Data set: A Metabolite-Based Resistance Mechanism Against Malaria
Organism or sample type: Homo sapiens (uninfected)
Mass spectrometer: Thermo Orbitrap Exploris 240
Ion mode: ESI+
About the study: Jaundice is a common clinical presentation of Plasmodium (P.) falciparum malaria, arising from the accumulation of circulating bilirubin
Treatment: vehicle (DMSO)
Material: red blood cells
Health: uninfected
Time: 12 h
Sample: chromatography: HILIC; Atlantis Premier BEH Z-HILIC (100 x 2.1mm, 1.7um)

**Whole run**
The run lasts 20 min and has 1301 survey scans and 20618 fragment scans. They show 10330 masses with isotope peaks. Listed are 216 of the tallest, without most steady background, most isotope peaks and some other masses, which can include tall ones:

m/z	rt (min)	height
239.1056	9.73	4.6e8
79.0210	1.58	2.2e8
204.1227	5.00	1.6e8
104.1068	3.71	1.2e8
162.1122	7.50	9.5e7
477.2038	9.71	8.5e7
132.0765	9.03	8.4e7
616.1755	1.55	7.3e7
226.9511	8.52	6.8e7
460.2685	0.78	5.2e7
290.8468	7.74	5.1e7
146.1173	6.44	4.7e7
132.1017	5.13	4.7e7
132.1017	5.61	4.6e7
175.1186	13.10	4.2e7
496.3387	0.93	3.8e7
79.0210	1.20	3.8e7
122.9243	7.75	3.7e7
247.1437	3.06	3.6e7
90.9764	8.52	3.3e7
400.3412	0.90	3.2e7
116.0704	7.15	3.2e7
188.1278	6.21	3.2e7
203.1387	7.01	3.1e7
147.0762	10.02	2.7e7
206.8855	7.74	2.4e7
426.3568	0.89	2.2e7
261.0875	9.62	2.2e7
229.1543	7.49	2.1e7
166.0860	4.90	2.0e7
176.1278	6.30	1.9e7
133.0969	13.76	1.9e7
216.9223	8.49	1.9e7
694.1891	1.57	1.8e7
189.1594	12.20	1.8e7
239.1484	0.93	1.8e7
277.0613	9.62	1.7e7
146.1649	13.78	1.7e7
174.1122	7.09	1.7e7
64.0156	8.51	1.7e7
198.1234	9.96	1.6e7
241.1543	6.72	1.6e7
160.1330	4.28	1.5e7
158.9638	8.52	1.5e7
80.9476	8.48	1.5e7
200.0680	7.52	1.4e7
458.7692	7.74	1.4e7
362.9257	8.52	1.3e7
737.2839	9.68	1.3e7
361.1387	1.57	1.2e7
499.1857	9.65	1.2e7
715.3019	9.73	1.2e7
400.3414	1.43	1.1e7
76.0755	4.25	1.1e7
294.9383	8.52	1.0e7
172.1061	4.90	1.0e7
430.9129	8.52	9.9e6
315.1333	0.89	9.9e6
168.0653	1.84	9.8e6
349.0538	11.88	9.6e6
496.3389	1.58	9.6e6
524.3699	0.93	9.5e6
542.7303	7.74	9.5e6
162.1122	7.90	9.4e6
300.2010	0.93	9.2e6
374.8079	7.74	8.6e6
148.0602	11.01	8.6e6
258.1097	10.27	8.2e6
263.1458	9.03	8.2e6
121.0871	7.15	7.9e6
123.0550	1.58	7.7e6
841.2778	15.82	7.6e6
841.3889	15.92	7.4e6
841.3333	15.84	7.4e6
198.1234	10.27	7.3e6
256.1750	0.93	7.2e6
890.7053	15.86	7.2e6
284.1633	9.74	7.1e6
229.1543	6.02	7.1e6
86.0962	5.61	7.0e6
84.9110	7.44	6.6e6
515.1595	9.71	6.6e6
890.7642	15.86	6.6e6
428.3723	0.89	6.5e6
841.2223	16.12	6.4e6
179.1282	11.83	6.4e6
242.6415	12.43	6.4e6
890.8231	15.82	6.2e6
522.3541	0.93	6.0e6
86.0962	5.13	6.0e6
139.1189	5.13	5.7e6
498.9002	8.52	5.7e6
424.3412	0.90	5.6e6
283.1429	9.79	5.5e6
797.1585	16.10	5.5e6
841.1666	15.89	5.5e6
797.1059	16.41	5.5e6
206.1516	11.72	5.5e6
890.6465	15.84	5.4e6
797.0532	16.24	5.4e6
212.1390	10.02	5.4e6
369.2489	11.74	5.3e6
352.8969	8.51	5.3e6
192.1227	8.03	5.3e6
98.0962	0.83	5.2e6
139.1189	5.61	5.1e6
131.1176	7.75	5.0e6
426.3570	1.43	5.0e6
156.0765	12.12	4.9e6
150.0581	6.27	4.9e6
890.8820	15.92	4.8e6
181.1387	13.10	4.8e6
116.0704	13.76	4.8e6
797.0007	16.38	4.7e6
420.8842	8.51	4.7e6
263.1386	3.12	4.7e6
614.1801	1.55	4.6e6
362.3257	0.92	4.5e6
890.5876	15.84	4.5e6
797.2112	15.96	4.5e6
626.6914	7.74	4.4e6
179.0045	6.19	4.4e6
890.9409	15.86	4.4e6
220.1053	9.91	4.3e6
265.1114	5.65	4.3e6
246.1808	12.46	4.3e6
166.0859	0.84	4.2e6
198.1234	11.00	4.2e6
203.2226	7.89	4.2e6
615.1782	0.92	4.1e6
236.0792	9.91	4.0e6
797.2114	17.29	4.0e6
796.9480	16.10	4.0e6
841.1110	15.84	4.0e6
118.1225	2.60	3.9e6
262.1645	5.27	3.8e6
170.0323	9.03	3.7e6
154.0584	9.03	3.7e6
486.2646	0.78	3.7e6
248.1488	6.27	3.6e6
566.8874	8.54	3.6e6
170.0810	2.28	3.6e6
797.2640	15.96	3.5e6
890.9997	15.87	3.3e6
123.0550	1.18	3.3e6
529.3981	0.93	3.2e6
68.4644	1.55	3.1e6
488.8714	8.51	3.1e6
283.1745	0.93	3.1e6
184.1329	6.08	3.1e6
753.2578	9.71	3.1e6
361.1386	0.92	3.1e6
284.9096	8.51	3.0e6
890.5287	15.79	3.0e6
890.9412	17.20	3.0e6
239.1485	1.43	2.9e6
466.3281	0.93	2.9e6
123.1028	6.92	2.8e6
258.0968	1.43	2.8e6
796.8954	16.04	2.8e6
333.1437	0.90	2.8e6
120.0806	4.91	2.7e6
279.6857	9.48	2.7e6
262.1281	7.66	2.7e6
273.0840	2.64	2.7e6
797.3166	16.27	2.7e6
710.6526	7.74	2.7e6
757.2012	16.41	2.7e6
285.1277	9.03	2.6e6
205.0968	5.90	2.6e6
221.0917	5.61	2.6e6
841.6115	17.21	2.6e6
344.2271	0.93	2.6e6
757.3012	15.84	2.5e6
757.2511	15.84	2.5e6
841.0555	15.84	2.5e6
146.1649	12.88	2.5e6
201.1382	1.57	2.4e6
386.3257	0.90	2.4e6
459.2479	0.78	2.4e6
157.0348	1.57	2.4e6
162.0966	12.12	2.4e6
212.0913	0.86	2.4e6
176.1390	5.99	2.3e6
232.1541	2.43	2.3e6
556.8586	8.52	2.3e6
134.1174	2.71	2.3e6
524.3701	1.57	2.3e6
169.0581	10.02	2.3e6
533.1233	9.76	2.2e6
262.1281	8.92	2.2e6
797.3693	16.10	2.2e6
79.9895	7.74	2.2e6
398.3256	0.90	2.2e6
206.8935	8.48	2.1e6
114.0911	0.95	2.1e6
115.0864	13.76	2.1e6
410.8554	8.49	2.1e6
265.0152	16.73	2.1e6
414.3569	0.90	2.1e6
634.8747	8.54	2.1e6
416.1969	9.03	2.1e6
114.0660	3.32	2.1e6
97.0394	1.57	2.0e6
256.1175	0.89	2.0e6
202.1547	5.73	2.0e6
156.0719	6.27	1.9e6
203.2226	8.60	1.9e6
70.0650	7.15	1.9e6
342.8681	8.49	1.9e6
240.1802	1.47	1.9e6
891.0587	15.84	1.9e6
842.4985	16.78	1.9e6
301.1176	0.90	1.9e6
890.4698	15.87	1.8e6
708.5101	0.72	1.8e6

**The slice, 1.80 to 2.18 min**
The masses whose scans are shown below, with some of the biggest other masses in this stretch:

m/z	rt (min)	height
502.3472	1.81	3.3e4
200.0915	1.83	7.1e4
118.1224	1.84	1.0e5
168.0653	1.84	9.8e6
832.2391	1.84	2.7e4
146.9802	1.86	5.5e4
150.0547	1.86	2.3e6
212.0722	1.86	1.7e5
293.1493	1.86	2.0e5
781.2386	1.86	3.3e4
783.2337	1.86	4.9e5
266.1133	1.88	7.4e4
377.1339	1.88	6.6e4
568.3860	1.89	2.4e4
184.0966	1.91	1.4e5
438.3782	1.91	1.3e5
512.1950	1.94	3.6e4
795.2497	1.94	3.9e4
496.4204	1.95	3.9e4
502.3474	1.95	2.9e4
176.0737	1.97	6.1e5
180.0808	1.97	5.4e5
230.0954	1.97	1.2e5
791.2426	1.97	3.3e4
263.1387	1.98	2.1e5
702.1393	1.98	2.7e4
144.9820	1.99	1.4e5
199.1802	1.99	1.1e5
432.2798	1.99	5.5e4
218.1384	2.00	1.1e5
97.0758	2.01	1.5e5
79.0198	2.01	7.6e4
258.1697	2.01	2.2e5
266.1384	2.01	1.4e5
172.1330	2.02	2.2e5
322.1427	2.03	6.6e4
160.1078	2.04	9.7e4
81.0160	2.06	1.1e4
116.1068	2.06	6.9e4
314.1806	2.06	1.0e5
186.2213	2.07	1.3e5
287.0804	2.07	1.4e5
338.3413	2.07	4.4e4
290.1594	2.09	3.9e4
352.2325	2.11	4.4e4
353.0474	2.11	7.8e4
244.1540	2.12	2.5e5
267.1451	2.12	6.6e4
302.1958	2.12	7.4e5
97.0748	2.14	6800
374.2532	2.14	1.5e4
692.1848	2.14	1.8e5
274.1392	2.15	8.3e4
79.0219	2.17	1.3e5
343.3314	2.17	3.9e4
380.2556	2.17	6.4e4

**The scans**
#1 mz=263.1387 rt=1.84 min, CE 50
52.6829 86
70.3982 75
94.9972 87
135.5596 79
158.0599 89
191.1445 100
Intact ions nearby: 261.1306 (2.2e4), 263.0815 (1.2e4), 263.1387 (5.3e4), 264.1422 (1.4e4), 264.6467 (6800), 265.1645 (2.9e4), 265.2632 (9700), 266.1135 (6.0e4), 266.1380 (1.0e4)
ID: The ion is C14H19N2O3+. This scan alone may not settle the call. Some main peaks are unassigned, so the spectrum may be mixed.

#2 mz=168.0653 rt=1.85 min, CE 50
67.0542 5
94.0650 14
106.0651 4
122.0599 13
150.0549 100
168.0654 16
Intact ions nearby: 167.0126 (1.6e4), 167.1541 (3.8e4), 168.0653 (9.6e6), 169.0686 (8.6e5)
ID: C8H10NO3+; most likely C8H9NO3 as [M+H]+. No structure assigned. Estimated probability 1.00. Class: Pyridines and derivatives.
Chance of each structure for C8H9NO3 [M+H]+:
- Pyridoxal, Cc1ncc(CO)c(C=O)c1O (15%)
- other (85%)
Peak assignments:
- 168.0654 C8H10NO3+ (precursor)
- 150.0549 C8H8NO2+
- 122.0599 C7H8NO+
- 94.0650 C6H8N+
- 67.0542 C5H7+

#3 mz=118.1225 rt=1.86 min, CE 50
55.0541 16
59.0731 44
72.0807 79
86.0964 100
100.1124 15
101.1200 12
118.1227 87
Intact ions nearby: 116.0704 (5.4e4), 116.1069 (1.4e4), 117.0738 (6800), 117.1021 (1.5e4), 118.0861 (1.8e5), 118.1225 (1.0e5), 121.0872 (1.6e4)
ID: C6H16NO+; most likely C6H15NO as [M+H]+. No structure assigned. Estimated probability 0.77. The spectrum may be mixed.
Peak assignments:
- 118.1227 C6H16NO+ (precursor)
- 100.1124 C6H14N+
- 86.0964 C5H12N+
- 72.0807 C4H10N+
- 55.0541 C4H7+

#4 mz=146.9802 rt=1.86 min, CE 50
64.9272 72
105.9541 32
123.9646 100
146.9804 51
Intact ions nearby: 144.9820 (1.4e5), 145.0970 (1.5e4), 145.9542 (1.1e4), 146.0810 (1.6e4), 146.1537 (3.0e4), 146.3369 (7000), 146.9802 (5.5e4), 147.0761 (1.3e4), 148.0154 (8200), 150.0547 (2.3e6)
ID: Reads as inorganic or metal-containing ion. Estimated probability 0.80.

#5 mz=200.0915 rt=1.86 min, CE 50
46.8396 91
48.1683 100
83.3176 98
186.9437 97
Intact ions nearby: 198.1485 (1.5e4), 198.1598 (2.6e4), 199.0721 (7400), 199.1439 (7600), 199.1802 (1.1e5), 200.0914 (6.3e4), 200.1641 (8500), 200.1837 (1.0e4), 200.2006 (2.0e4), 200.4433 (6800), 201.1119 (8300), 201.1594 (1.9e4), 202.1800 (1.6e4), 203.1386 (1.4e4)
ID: The ion is C9H14NO4+. This scan alone may not settle the call. Some main peaks are unassigned, so the spectrum may be mixed.

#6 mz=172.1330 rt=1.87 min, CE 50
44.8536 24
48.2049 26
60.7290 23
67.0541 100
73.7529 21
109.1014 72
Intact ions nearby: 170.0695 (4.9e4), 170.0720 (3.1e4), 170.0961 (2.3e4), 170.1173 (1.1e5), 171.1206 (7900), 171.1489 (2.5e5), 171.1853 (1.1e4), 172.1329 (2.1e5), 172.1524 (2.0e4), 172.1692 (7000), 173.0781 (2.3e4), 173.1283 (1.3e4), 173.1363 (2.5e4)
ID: The ion is C9H18NO2+. Estimated probability 1.00.
Peak assignments:
- 109.1014 C8H13+
- 67.0541 C5H7+

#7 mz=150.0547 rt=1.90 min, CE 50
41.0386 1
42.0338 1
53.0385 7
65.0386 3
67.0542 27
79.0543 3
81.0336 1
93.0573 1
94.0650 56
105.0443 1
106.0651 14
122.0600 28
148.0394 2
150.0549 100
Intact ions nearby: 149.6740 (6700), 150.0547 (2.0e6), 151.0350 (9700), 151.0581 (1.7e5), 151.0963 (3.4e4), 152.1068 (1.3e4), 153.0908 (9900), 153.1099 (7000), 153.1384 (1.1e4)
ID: Comes out with scan 2, and the two masses fit one molecule, C8H9NO3, as [M+H]+ there and [M+H-H2O]+ here. That would make the ion C8H8NO2+.
Peak assignments:
- 150.0549 C8H8NO2+ (precursor)
- 122.0600 C7H8NO+
- 106.0651 C7H8N+
- 94.0650 C6H8N+
- 79.0543 C6H7+
- 67.0542 C5H7+
- 65.0386 C5H5+
- 53.0385 C4H5+

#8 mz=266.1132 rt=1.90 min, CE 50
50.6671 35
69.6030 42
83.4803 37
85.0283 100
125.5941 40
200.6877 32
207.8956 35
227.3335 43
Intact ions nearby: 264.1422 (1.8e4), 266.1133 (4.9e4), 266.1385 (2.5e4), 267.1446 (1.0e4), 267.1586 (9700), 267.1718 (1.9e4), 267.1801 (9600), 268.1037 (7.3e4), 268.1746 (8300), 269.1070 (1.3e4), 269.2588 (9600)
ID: The ion is C12H16N3O4+. This scan alone may not settle the call. Some main peaks are unassigned, so the spectrum may be mixed.

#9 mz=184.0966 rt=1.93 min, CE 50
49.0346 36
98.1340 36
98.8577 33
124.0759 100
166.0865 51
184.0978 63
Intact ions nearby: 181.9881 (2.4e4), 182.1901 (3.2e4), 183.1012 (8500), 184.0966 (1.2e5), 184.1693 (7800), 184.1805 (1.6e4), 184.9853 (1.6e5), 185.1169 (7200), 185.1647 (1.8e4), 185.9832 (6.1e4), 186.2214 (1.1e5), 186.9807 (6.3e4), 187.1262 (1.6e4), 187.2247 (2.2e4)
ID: The ion is C9H14NO3+. Estimated probability 0.98.
Peak assignments:
- 184.0978 C9H14NO3+ (precursor)
- 166.0865 C9H12NO2+
- 124.0759 C7H10NO+

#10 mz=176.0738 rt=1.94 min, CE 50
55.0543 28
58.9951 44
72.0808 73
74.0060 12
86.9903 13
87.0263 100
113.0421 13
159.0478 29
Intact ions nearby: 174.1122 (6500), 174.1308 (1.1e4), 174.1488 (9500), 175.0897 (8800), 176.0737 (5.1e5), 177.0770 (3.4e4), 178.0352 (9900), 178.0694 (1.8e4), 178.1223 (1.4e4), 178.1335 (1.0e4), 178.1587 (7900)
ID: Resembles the [M+H]+ spectrum of S-allyl-L-cysteine (C=CCSCC(N)C(=O)O, m/z 162.0583); the precursor differs by +CH2. So [M+H]+ of C7H13NO2S. Suggests one more CH2 (methylated form or homolog). Treat the relationship as a lead only.
Peak assignments:
- 159.0478 C7H11O2S+
- 113.0421 C6H9S+
- 87.0263 C4H7S+
- 86.9903 C3H3OS+
- 74.0060 C2H4NS+
- 58.9951 C2H3S+
- 55.0543 C4H7+

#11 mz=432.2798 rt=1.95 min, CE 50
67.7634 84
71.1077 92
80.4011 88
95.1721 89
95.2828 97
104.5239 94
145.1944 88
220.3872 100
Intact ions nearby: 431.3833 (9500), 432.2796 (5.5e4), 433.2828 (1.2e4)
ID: Tentative composition C18H42NO10+. This scan alone may not settle the call. Some main peaks are unassigned, so the spectrum may be mixed.

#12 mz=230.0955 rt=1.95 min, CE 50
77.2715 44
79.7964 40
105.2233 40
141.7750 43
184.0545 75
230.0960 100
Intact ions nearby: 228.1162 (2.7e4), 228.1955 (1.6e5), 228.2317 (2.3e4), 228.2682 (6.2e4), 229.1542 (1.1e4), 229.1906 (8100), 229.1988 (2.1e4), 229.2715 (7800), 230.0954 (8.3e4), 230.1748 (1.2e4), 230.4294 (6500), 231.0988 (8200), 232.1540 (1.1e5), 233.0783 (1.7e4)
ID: Tentative composition C9H16N3O2S+. This scan alone may not settle the call.

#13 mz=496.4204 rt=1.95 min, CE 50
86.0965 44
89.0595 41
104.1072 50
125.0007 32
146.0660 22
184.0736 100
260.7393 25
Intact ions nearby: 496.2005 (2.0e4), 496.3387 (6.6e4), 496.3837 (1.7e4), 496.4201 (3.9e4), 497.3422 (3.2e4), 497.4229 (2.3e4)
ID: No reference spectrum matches. No confident formula. Fragments with one fitting formula: 104.1072 C5H14NO+, 89.0595 C4H9O2+, 86.0965 C5H12N+. Commonly read as 104.1072 (choline), 89.0595 (polyethylene glycol unit), though other structures fit. The spectrum may be mixed.

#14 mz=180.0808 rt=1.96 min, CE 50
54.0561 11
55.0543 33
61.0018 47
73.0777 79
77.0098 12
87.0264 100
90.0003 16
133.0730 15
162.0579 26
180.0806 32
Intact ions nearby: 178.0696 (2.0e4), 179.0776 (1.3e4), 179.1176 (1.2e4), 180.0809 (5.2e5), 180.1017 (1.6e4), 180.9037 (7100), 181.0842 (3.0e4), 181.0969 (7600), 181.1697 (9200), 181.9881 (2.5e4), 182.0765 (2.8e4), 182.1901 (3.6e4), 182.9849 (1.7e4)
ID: The ion is C13H10N+. Possibly formed in the source. Some main peaks are unassigned, so the spectrum may be mixed.

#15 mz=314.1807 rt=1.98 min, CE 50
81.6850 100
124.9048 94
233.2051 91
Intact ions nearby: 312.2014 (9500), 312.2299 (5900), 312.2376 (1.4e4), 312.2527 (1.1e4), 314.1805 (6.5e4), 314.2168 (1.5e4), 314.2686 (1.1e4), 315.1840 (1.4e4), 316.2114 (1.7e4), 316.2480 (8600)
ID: Tentative composition C12H28NO8+. This scan alone may not settle the call. Some main peaks are unassigned, so the spectrum may be mixed.

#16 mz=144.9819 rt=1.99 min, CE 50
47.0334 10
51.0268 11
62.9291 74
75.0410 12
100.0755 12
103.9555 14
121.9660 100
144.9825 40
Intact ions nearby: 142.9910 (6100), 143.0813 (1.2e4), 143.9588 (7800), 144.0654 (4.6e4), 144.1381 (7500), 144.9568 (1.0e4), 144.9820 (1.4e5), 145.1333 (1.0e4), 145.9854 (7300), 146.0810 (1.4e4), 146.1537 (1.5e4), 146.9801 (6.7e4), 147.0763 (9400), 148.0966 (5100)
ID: Reads as inorganic or metal-containing ion. This scan alone may not settle the call. Estimated probability 0.78.

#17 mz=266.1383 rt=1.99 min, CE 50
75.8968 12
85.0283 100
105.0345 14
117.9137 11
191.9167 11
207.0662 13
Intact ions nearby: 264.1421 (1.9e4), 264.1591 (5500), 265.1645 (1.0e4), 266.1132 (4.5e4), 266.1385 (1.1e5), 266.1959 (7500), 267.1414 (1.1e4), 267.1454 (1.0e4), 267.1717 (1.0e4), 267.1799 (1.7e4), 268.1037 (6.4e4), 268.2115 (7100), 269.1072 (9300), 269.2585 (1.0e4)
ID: The ion is C14H20NO4+. This scan alone may not settle the call. Estimated probability 0.95.
Peak assignments:
- 85.0283 C4H5O2+

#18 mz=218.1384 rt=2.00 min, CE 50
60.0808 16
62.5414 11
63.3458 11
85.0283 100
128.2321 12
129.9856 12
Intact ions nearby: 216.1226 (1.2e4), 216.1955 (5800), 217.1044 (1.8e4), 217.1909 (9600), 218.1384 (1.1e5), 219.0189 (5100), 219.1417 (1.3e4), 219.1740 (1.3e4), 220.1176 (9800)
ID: The ion is C10H20NO4+. Estimated probability 1.00.
Peak assignments:
- 85.0283 C4H5O2+
- 60.0808 C3H10N+

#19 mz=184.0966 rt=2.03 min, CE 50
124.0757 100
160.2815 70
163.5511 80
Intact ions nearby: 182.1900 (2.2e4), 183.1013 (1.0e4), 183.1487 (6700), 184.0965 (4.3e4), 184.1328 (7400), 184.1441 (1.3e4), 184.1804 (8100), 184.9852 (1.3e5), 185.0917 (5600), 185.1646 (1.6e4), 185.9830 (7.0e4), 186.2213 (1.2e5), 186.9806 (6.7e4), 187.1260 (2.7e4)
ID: The ion is C9H14NO3+. This scan alone may not settle the call. Some main peaks are unassigned, so the spectrum may be mixed.

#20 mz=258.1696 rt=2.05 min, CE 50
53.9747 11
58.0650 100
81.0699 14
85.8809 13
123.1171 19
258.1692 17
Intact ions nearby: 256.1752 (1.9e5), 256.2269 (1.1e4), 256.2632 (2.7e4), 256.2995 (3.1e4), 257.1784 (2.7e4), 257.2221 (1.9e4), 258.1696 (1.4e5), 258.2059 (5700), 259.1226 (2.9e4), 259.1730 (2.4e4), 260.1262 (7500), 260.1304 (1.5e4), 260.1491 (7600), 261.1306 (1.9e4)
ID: C13H24NO4+; most likely C13H23NO4 as [M+H]+. No structure assigned. Estimated probability 0.72.
Chance of each structure for C13H23NO4 [M+H]+:
- 4-oxo-4-(2,2,6,6-tetramethylpiperidin-4-yl)oxybutanoic acid, CC1(C)CC(OC(=O)CCC(=O)O)CC(C)(C)N1 (15%)
- COC(=O)CC(=O)OC1CC(C)(C)NC(C)(C)C1 (5%)
- C=CCN(C(=O)OC(C)(C)C)C(=O)OC(C)(C)C (5%)
- other (75%)
Peak assignments:
- 258.1692 C13H24NO4+ (precursor)
- 123.1171 C9H15+
- 81.0699 C6H9+
- 58.0650 C3H8N+

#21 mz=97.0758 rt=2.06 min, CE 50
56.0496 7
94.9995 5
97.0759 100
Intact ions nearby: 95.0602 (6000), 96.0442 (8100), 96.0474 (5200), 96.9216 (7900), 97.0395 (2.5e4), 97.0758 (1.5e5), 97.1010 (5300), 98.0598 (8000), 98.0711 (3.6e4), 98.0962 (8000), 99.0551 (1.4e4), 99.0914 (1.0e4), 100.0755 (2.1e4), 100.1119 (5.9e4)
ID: The ion is C5H9N2+. This scan alone may not settle the call. Estimated probability 0.96.
Peak assignments:
- 97.0759 C5H9N2+ (precursor)
- 56.0496 C3H6N+

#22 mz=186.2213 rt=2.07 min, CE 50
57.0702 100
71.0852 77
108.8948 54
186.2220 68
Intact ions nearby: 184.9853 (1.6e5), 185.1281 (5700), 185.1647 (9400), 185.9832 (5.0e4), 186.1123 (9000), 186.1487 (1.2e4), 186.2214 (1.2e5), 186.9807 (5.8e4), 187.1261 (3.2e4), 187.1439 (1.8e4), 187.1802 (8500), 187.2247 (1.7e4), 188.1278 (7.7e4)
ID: The ion is C12H28N+. Estimated probability 1.00.
Peak assignments:
- 186.2220 C12H28N+ (precursor)
- 71.0852 C5H11+
- 57.0702 C4H9+

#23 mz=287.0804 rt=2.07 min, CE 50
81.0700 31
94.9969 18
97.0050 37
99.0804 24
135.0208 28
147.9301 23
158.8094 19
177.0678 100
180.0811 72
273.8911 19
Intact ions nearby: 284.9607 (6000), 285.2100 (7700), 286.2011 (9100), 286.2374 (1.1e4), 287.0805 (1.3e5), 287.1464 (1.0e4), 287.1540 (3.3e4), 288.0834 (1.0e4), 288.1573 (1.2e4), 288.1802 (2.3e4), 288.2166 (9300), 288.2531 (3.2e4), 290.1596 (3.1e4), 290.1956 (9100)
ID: Tentative composition C9H21O6P2+. Estimated probability 0.70.
Chance of each structure for C9H20O6P2 [M+H]+:
- CCC1(COP(C)(=O)OC)COP(C)(=O)OC1 (36%)
- other (64%)
Peak assignments:
- 177.0678 C7H14O3P+
- 135.0208 C4H8O3P+
- 99.0804 C6H11O+
- 97.0050 CH6O3P+
- 81.0700 C6H9+

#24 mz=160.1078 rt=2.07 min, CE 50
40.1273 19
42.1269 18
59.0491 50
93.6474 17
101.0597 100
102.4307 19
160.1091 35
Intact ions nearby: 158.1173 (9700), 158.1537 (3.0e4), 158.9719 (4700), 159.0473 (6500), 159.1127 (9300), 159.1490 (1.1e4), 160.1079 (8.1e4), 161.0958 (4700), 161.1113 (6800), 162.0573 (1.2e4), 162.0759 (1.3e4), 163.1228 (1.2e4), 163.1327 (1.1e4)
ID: C6H14N3O2+; most likely C6H13N3O2 as [M+H]+. No structure assigned. Estimated probability 0.73.
Chance of each structure for C6H13N3O2 [M+H]+:
- delta-guanidinovaleric acid, N=C(N)NCCCCC(=O)O (8%)
- Guanidinobutyric acid methyl ester, COC(=O)CCCNC(=N)N (3%)
- other (89%)
Peak assignments:
- 160.1091 C6H14N3O2+ (precursor)
- 101.0597 C5H9O2+
- 59.0491 C3H7O+

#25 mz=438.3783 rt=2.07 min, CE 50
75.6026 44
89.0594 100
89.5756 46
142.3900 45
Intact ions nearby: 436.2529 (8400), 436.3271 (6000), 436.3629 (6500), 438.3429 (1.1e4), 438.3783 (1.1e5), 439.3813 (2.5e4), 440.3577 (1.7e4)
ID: Tentative composition C23H52NO6+. This scan alone may not settle the call. Some main peaks are unassigned, so the spectrum may be mixed.

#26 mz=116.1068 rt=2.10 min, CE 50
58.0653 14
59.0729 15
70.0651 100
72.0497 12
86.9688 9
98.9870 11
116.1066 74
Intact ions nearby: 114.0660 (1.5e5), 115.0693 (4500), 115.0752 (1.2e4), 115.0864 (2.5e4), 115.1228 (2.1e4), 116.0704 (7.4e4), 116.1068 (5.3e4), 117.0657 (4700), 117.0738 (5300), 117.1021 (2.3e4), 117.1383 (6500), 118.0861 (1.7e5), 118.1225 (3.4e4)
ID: The ion is C6H14NO+. Estimated probability 1.00.
Chance of each structure for C6H14NO [M]+:
- Acetonyltrimethylammonium, CC(=O)C[N+](C)(C)C (34%)
- other (66%)
Peak assignments:
- 116.1066 C6H14NO+ (precursor)
- 70.0651 C4H8N+
- 58.0653 C3H8N+

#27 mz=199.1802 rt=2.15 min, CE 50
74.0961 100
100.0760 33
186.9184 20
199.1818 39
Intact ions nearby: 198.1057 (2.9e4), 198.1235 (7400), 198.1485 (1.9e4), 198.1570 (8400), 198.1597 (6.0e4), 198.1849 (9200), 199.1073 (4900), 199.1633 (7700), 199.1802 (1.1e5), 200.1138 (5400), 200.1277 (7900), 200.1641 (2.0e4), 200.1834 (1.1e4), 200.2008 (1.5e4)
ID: C11H23N2O+; most likely C11H22N2O as [M+H]+. No structure assigned. Estimated probability 0.92.
Chance of each structure for C11H22N2O [M+H]+:
- 3-cyclohexyl-1,1-diethylurea, CCN(CC)C(=O)NC1CCCCC1 (40%)
- other (60%)
Peak assignments:
- 199.1818 C11H23N2O+ (precursor)
- 100.0760 C5H10NO+
- 74.0961 C4H12N+

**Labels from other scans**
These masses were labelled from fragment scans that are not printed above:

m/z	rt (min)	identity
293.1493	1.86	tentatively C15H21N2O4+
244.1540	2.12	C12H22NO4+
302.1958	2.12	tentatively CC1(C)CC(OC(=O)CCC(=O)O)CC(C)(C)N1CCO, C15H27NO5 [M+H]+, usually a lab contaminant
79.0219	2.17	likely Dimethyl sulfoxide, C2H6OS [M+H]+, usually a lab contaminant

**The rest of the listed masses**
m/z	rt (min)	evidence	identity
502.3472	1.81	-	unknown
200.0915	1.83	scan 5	probably C9H14NO4+ (the spectrum may be mixed)
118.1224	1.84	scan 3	probably C6H15NO [M+H]+ (the spectrum may be mixed)
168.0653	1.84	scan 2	probably C8H9NO3 [M+H]+
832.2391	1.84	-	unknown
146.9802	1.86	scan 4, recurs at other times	probably an inorganic or metal-containing ion (perhaps background, or a peak's tail)
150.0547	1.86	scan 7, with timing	probably [M+H-H2O]+ of the molecule that gives 168.0653 (C8H9NO3)
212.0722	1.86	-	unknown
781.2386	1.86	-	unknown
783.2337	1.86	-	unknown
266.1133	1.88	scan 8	probably C12H16N3O4+ (the spectrum may be mixed)
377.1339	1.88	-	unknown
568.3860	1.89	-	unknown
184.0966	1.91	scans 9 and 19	C9H14NO3+
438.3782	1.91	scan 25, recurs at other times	tentatively C23H52NO6+ (the spectrum may be mixed) (perhaps background, or a peak's tail)
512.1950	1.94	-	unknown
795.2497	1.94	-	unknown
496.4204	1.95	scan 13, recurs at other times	unknown (perhaps background, or a peak's tail)
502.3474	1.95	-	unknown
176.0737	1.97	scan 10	probably C7H13NO2S [M+H]+
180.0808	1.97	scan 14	probably C13H10N+ (the spectrum may be mixed)
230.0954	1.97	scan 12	tentatively C9H16N3O2S+
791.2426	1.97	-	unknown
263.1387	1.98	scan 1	probably C14H19N2O3+ (the spectrum may be mixed)
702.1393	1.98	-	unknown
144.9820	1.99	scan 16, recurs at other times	probably an inorganic or metal-containing ion (perhaps background, or a peak's tail)
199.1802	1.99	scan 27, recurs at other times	probably C11H22N2O [M+H]+ (perhaps background, or a peak's tail)
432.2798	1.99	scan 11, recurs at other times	tentatively C18H42NO10+ (the spectrum may be mixed) (perhaps background, or a peak's tail)
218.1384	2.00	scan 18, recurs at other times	C10H20NO4+ (perhaps background, or a peak's tail)
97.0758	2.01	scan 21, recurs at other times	probably C5H9N2+ (perhaps background, or a peak's tail)
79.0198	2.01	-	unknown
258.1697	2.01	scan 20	probably C13H23NO4 [M+H]+
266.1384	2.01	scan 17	probably C14H20NO4+
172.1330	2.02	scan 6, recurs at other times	C9H18NO2+ (perhaps background, or a peak's tail)
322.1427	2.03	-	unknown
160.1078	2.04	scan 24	probably C6H13N3O2 [M+H]+
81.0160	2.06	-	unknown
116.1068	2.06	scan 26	C6H14NO+
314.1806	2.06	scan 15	tentatively C12H28NO8+ (the spectrum may be mixed)
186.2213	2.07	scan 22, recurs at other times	C12H28N+ (perhaps background, or a peak's tail)
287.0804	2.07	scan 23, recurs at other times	tentatively C9H21O6P2+ (perhaps background, or a peak's tail)
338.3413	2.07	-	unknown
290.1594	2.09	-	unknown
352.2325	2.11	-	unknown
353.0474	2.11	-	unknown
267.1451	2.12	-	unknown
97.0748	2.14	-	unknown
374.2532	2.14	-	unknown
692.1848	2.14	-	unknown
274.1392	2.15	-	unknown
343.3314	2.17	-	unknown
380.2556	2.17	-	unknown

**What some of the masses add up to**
- At 1.84 min, 2 masses probably come from one molecule, C8H9NO3: 168.0653 [M+H]+ and 150.0547 [M+H-H2O]+.